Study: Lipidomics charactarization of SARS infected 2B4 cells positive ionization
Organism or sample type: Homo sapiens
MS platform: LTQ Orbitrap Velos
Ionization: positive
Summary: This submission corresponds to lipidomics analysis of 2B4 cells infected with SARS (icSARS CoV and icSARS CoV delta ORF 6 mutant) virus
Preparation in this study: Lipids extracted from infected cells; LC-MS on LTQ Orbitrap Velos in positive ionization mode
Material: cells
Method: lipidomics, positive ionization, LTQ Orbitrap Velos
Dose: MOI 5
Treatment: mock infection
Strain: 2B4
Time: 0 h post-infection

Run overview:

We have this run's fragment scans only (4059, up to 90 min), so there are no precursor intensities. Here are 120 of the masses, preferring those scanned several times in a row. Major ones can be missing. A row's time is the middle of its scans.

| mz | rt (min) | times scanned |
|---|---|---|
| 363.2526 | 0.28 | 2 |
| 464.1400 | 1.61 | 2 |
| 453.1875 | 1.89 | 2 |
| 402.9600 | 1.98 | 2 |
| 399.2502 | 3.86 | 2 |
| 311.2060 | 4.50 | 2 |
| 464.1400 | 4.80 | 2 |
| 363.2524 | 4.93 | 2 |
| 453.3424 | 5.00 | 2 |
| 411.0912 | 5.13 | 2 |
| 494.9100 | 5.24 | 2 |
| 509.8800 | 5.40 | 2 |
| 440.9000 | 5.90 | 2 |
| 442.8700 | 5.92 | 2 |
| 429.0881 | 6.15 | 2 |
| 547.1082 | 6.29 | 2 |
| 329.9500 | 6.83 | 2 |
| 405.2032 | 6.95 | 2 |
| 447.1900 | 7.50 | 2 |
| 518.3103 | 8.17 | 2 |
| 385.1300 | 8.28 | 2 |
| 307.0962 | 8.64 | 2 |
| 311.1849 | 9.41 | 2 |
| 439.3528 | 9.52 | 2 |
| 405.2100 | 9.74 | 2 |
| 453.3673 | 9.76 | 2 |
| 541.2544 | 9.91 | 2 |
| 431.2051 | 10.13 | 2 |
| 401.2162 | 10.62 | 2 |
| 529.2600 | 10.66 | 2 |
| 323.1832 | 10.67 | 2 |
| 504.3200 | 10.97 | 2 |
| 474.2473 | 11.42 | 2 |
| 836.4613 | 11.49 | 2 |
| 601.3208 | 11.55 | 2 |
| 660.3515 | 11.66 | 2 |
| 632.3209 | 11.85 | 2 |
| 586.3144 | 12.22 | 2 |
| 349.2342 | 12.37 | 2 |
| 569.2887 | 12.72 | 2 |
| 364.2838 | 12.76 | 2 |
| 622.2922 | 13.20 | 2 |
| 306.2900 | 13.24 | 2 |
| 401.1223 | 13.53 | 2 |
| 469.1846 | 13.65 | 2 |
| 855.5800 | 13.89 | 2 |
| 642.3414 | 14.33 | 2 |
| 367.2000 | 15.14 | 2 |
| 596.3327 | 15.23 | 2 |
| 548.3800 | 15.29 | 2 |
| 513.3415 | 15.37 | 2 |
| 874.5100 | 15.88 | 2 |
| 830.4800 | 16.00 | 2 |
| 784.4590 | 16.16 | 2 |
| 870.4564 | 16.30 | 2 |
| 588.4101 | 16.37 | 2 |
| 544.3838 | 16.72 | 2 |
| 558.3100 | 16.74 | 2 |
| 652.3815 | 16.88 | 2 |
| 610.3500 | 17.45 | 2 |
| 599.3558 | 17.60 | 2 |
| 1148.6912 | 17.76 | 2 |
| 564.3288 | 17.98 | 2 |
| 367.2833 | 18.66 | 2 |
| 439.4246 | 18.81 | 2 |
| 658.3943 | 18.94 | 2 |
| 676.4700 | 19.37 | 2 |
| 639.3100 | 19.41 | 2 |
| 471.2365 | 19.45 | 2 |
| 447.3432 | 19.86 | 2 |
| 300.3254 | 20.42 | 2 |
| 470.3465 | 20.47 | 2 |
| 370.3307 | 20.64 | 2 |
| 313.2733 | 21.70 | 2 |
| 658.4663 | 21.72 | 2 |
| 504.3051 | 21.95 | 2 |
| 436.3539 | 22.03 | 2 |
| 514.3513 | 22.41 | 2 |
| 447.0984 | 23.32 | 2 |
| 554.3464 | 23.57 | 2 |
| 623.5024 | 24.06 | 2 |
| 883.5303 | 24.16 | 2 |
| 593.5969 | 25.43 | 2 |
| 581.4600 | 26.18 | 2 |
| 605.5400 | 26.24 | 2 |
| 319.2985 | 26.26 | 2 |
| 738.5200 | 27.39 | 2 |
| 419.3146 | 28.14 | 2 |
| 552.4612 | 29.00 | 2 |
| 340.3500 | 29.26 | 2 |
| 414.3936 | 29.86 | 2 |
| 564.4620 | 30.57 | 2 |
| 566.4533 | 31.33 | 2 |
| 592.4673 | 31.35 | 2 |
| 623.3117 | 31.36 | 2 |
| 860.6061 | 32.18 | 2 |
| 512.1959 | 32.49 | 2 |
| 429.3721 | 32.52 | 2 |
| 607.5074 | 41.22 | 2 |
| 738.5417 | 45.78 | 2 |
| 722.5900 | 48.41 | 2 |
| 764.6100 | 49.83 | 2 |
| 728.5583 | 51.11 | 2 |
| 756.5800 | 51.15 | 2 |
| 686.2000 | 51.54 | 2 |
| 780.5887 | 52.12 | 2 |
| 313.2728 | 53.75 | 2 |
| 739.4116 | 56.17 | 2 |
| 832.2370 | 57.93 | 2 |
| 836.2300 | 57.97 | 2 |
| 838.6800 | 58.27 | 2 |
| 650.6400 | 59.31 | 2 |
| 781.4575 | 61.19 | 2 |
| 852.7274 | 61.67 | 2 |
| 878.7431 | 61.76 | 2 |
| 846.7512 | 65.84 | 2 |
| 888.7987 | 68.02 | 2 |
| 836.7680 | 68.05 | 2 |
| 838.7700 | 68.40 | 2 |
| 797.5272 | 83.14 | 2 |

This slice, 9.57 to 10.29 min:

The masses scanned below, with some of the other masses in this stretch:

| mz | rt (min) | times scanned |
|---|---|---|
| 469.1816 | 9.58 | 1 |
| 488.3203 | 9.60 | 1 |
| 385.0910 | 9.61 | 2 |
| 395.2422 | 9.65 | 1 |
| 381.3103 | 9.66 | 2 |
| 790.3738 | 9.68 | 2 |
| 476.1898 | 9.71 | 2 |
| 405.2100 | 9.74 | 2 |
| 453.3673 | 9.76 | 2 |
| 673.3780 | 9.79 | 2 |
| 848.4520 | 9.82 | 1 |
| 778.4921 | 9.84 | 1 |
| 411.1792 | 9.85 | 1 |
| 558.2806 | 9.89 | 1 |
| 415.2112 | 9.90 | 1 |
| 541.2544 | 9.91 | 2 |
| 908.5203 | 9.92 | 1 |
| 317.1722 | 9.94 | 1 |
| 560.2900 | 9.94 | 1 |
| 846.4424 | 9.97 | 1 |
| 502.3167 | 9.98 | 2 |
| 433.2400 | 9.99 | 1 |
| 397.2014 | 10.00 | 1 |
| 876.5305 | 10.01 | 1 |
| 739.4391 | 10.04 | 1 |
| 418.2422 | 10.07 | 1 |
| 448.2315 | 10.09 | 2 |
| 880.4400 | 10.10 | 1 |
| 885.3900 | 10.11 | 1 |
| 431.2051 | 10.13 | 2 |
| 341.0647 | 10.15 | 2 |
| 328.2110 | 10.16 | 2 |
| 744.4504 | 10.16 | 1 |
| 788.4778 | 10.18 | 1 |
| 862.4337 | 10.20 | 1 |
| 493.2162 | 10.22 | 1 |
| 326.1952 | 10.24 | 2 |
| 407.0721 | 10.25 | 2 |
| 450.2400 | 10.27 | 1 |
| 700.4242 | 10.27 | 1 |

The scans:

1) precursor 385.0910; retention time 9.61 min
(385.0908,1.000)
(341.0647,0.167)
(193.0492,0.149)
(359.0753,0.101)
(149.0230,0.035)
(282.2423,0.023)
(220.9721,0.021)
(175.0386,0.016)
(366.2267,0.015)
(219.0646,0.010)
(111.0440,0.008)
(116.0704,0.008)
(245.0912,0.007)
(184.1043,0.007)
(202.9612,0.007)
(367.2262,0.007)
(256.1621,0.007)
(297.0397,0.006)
Best ion formula, uncertain: C20H17O8+. Estimated probability 0.87.
Peaks:
111.0440 C6H7O2+
149.0230 C8H5O3+
175.0386 C10H7O3+
193.0492 C10H9O4+ (C10H8O4 lost)
219.0646 C12H11O4+ (C8H6O4 lost)
341.0647 C18H13O7+ (C2H4O lost)
359.0753 C18H15O8+ (C2H2 lost)
385.0908 C20H17O8+ precursor

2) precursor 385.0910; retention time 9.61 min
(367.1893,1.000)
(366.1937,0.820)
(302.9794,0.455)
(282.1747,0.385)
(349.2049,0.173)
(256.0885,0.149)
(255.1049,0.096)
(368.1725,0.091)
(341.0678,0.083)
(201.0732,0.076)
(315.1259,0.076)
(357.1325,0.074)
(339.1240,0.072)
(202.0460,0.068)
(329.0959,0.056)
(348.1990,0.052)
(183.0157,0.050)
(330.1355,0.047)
Best ion formula, uncertain: C20H17O8+. This scan alone may not settle the call. Some main peaks are unassigned, so the spectrum may be mixed.

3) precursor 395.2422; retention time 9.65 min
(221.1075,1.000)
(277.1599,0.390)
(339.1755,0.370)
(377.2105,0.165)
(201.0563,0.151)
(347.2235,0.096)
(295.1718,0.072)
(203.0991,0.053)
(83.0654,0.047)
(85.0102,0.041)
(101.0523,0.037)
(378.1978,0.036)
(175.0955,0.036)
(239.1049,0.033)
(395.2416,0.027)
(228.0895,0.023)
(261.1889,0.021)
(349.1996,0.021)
Best ion formula, uncertain: C22H35O6+. Another ion of the same compound would help confirm this. Some main peaks are unassigned, so the spectrum may be mixed.

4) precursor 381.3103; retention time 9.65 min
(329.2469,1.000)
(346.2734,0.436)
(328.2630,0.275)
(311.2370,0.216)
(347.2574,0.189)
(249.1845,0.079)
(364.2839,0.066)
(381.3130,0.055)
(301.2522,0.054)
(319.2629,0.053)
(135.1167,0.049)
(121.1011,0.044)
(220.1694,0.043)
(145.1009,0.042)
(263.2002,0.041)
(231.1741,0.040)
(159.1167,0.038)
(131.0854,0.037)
Precursor loses H2O + NH3 to 346.2734. Candidate ion formulas, none certain: C22H41N2O3+, score 0.54. If right, neutral C22H40N2O3, [M+H]+. If C22H41N2O3+: assigned product ions: 364.2839 C22H38NO3+, 346.2734 C22H36NO2+, 328.2630 C22H34NO+, 319.2629 C21H35O2+, 301.2522 C21H33O+, 263.2002 C17H27O2+, 249.1845 C16H25O2+, 220.1694 C14H22NO+, 145.1009 C11H13+, 135.1167 C10H15+, 121.1011 C9H13+.

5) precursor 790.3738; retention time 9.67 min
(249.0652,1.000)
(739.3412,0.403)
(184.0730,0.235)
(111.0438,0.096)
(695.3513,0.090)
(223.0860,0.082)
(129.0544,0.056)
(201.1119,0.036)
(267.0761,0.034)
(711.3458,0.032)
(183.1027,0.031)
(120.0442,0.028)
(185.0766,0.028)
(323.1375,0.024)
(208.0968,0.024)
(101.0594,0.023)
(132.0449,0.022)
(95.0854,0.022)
Small ions: 129.0544 C6H9O3+, 111.0438 C6H7O2+.

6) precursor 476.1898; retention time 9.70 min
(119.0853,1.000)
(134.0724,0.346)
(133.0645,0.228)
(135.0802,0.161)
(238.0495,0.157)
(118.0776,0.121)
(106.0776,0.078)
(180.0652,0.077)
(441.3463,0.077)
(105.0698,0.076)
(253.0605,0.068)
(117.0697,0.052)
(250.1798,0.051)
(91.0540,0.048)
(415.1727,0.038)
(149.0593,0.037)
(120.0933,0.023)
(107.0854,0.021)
Best ion formula, uncertain: C24H30NO9+. Another ion of the same compound would help confirm this. Estimated probability 0.51.
Peaks:
91.0540 C7H7+
105.0698 C8H9+
117.0697 C9H9+
118.0776 C9H10+•
119.0853 C9H11+
133.0645 C9H9O+
134.0724 C9H10O+•
135.0802 C9H11O+
180.0652 C9H10NO3+
238.0495 C14H8NO3+
250.1798 C15H24NO2+

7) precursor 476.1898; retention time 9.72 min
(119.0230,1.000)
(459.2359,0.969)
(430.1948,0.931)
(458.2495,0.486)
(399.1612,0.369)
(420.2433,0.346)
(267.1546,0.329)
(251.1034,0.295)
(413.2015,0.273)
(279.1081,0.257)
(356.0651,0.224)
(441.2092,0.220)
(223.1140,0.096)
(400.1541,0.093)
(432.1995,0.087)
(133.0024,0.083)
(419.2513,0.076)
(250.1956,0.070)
Best ion formula, uncertain: C24H30NO9+. Another ion of the same compound would help confirm this. Some main peaks are unassigned, so the spectrum may be mixed.

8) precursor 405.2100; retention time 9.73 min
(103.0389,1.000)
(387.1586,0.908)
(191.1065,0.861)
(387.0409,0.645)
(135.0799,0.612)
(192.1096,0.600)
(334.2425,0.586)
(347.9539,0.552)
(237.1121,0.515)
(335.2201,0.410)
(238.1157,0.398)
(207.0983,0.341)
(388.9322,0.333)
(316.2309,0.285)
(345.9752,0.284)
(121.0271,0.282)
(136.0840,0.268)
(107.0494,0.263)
Small ions: 107.0494 C7H7O+, 103.0389 C4H7O3+.

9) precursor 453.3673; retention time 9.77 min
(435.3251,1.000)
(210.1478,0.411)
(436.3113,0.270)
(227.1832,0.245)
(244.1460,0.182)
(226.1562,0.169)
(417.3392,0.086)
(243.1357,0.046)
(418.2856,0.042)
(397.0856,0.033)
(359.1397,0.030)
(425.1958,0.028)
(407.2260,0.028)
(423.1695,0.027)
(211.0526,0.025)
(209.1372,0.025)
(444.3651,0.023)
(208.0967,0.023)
Best ion formula, uncertain: C26H49N2O4+. This scan alone may not settle the call. Some main peaks are unassigned, so the spectrum may be mixed.

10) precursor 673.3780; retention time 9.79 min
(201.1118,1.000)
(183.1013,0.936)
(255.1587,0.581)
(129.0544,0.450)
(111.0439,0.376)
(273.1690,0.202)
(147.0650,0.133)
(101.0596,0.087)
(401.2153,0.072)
C34H57O13+; most likely C34H56O13 as [M+H]+. No structure assigned. Estimated probability 0.81.
Peaks:
101.0596 C5H9O2+
111.0439 C6H7O2+
129.0544 C6H9O3+
147.0650 C6H11O4+
183.1013 C10H15O3+
201.1118 C10H17O4+
255.1587 C14H23O4+
273.1690 C14H25O5+
401.2153 C20H33O8+

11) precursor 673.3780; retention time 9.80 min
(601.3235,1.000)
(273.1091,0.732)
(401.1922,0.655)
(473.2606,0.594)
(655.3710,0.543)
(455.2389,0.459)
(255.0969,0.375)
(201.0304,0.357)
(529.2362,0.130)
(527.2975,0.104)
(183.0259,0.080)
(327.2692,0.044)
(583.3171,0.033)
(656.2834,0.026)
Best ion formula, uncertain: C34H57O13+. This scan alone may not settle the call. Some main peaks are unassigned, so the spectrum may be mixed.

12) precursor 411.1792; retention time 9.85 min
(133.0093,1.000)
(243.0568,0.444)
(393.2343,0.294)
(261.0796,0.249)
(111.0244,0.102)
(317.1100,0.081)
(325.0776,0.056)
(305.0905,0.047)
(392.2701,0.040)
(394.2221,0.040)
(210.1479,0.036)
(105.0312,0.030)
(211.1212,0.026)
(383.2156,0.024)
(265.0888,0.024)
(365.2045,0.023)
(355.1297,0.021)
Best ion formula, uncertain: C24H27O6+. This scan alone may not settle the call. Some main peaks are unassigned, so the spectrum may be mixed.

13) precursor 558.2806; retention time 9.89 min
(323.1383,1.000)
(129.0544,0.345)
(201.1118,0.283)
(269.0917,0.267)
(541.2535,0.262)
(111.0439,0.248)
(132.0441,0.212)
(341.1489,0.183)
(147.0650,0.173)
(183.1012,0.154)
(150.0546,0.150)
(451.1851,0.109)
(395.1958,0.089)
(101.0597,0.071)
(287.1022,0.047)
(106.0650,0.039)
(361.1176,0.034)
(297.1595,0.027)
C29H40N3O8+; most likely C29H36N2O8 as [M+NH4]+. No structure assigned. Estimated probability 0.80.
Peaks:
101.0597 C5H9O2+
111.0439 C6H7O2+
129.0544 C6H9O3+
132.0441 C8H6NO+
147.0650 C6H11O4+
150.0546 C8H8NO2+
183.1012 C10H15O3+
201.1118 C10H17O4+
269.0917 C15H13N2O3+
287.1022 C15H15N2O4+
323.1383 C19H19N2O3+
341.1489 C19H21N2O4+
395.1958 C23H27N2O4+ (C6H13NO4 lost)
541.2535 C29H37N2O8+ (NH3 lost)

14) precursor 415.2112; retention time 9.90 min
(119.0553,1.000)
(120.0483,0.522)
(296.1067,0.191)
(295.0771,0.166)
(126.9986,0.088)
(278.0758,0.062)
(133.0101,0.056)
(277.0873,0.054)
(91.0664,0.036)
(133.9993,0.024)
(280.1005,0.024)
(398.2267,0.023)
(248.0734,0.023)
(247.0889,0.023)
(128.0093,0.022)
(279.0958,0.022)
Best ion formula, uncertain: C24H31O6+. This scan alone may not settle the call.

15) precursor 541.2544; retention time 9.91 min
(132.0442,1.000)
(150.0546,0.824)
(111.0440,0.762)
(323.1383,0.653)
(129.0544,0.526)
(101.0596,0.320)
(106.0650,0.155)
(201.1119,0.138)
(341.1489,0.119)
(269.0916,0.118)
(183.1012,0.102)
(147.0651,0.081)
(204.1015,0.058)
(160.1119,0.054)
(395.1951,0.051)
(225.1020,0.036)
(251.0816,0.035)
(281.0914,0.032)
Appears at about the same time as scan 13, and the two masses fit one molecule, C29H36N2O8, as [M+NH4]+ there and [M+H]+ here. The ion is then C29H37N2O8+.
Peaks:
101.0596 C5H9O2+
106.0650 C7H8N+
111.0440 C6H7O2+
129.0544 C6H9O3+
132.0442 C8H6NO+
147.0651 C6H11O4+
150.0546 C8H8NO2+
160.1119 C11H14N+
183.1012 C10H15O3+
201.1119 C10H17O4+
204.1015 C12H14NO2+
269.0916 C15H13N2O3+
323.1383 C19H19N2O3+
341.1489 C19H21N2O4+
395.1951 C23H27N2O4+ (C6H10O4 lost)

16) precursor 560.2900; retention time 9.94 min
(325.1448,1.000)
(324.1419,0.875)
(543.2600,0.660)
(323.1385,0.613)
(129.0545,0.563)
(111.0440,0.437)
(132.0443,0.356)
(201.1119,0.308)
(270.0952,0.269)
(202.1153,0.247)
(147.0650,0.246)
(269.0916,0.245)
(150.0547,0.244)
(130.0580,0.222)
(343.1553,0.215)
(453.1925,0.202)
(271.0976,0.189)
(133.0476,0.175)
Small ions: 147.0650 C6H11O4+, 129.0545 C6H9O3+, 111.0440 C6H7O2+.

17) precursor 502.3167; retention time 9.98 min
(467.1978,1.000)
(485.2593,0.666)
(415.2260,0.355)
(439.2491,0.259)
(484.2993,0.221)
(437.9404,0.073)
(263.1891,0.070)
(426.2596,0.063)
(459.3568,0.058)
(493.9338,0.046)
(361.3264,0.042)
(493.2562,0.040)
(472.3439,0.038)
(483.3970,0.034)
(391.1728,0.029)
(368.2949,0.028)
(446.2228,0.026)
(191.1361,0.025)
Ion formula C29H44NO6+; adduct and structure open. This scan alone may not settle the call. Some main peaks are unassigned, so the spectrum may be mixed.

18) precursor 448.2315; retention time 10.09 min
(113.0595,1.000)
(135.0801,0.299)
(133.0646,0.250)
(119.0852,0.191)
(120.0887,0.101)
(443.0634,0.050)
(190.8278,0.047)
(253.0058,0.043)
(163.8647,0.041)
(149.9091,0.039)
Best ion formula, uncertain: C24H34NO7+. Estimated probability 0.68.
Peaks:
113.0595 C6H9O2+
119.0852 C9H11+
133.0646 C9H9O+
135.0801 C9H11O+

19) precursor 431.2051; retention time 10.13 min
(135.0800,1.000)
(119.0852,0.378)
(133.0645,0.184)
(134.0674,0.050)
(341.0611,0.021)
Candidate ion formulas, none certain: C24H31O7+, score 0.85. If right, neutral C24H30O7, [M+H]+. If C24H31O7+: fragment formulas: 135.0800 C9H11O+, 133.0645 C9H9O+, 119.0852 C9H11+. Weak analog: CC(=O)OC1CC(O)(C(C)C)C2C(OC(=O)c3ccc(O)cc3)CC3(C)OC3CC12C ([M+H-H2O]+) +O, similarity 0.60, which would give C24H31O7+.

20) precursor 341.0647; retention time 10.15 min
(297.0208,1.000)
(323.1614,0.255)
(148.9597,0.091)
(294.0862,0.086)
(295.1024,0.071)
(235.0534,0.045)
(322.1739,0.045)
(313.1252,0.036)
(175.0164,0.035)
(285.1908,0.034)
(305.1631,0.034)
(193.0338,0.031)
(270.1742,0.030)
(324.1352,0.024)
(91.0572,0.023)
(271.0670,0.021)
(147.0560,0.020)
Ion formula C18H13O7+; adduct and structure open. This scan alone may not settle the call. Some main peaks are unassigned, so the spectrum may be mixed.

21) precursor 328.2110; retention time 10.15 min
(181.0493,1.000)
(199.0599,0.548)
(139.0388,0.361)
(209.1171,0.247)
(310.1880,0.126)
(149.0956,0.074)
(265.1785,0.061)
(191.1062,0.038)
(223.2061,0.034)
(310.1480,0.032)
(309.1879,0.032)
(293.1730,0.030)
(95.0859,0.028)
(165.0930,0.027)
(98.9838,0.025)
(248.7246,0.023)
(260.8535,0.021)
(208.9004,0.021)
C17H30NO5+; most likely C17H26O5 as [M+NH4]+. No structure assigned. Estimated probability 0.85.
Peaks:
139.0388 C7H7O3+ (C10H23NO2 lost)
149.0956 C10H13O+ (C7H17NO4 lost)
199.0599 C9H11O5+ (C8H19N lost)
209.1171 C12H17O3+ (C5H13NO2 lost)
265.1785 C16H25O3+ (CH5NO2 lost)

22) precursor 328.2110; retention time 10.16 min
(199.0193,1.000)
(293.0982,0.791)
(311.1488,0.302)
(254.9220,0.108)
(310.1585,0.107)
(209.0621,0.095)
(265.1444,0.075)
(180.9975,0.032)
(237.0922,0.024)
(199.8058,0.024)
Ion formula C17H30NO5+; adduct and structure open. This scan alone may not settle the call. Some main peaks are unassigned, so the spectrum may be mixed.

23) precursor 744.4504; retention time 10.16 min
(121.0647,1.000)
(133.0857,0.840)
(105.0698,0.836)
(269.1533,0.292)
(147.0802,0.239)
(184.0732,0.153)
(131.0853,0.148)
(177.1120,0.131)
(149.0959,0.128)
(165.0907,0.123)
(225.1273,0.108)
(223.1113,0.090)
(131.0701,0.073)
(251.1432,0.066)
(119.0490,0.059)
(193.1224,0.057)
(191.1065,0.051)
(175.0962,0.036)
C38H66NO13+; most likely C38H62O13 as [M+NH4]+. No structure assigned. Estimated probability 0.86.
Peaks:
105.0698 C8H9+
119.0490 C8H7O+
121.0647 C8H9O+
131.0701 C6H11O3+
131.0853 C10H11+
133.0857 C6H13O3+
147.0802 C10H11O+
149.0959 C10H13O+
165.0907 C10H13O2+
177.1120 C8H17O4+
191.1065 C12H15O2+
193.1224 C12H17O2+
223.1113 C16H15O+
225.1273 C16H17O+
251.1432 C18H19O+
269.1533 C18H21O2+

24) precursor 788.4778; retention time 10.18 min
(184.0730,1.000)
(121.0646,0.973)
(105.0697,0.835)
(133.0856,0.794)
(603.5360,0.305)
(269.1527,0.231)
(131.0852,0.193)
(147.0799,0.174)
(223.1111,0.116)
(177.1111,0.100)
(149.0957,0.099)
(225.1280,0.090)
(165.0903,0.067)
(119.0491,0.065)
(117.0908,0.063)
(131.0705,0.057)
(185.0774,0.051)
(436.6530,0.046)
Small ions: 149.0957 C10H13O+, 133.0856 C6H13O3+, 131.0852 C10H11+, 131.0705 C6H11O3+, 121.0646 C8H9O+, 117.0908 C6H13O2+, 105.0697 C8H9+. Commonly read as 133.0856 (polyethylene glycol unit), though other structures fit.

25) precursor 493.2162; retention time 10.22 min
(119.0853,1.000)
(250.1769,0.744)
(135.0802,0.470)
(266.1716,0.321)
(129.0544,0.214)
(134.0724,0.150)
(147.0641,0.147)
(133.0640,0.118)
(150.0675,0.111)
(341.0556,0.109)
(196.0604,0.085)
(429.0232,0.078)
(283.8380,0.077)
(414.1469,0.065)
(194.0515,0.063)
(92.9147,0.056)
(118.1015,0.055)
Small ions: 135.0802 C9H11O+, 129.0544 C6H9O3+, 119.0853 C9H11+.

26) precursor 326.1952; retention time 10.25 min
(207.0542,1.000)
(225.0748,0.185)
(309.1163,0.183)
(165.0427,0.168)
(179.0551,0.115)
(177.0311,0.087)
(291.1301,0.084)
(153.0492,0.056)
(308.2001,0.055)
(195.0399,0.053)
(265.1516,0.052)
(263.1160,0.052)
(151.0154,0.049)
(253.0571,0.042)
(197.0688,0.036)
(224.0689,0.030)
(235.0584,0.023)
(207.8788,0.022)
Ion formula C17H28NO5+; adduct and structure open. This scan alone may not settle the call. Some main peaks are unassigned, so the spectrum may be mixed.

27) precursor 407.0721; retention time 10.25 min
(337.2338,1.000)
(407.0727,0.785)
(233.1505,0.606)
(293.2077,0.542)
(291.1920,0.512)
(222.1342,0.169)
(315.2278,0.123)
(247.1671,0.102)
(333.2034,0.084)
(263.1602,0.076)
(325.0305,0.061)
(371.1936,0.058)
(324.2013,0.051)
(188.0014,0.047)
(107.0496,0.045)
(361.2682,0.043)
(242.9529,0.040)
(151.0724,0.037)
Best ion formula, uncertain: C20H16NaO8+. Another ion of the same compound would help confirm this. Some main peaks are unassigned, so the spectrum may be mixed.

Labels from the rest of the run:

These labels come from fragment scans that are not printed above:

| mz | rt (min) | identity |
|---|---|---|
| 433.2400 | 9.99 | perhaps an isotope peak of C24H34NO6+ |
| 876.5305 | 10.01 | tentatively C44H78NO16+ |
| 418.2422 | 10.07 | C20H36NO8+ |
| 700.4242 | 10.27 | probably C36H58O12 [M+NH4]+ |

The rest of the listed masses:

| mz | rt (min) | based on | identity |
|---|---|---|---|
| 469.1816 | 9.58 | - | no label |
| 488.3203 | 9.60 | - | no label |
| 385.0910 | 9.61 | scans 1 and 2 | tentatively C20H17O8+ |
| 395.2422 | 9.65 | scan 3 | tentatively C22H35O6+ (the spectrum may be mixed) |
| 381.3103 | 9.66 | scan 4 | no label |
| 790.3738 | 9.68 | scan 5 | no label |
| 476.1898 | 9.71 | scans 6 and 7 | tentatively C24H30NO9+ |
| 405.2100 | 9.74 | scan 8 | no label |
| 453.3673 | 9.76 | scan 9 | tentatively C26H49N2O4+ (the spectrum may be mixed) |
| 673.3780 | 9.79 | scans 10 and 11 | probably C34H56O13 [M+H]+ |
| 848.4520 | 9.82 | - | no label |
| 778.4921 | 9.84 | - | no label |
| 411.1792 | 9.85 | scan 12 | tentatively C24H27O6+ (the spectrum may be mixed) |
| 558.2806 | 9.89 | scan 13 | probably C29H36N2O8 [M+NH4]+ |
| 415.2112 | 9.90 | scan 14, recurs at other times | tentatively C24H31O6+ (perhaps background, or a peak's tail) |
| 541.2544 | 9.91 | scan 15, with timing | probably [M+H]+ of the molecule that gives 558.2806 (C29H36N2O8) |
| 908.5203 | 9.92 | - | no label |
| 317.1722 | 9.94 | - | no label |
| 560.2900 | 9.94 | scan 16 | no label |
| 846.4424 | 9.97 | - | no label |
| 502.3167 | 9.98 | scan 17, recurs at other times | probably C29H44NO6+ (the spectrum may be mixed) (perhaps background, or a peak's tail) |
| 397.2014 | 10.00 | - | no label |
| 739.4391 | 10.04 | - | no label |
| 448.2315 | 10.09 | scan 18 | tentatively C24H34NO7+ |
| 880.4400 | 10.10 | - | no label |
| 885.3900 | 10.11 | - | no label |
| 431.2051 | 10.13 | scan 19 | no label |
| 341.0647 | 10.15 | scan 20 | probably C18H13O7+ (the spectrum may be mixed) |
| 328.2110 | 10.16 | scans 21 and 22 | probably C17H26O5 [M+NH4]+ |
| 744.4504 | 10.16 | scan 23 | probably C38H62O13 [M+NH4]+ |
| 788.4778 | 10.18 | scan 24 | no label |
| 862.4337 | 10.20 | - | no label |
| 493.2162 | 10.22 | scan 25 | no label |
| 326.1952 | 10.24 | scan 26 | probably C17H28NO5+ (the spectrum may be mixed) |
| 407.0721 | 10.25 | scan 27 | tentatively C20H16NaO8+ (the spectrum may be mixed) |
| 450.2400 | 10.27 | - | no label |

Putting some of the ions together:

- At 9.89 min, 2 masses probably come from one molecule, C29H36N2O8: 558.2806 [M+NH4]+ and 541.2544 [M+H]+.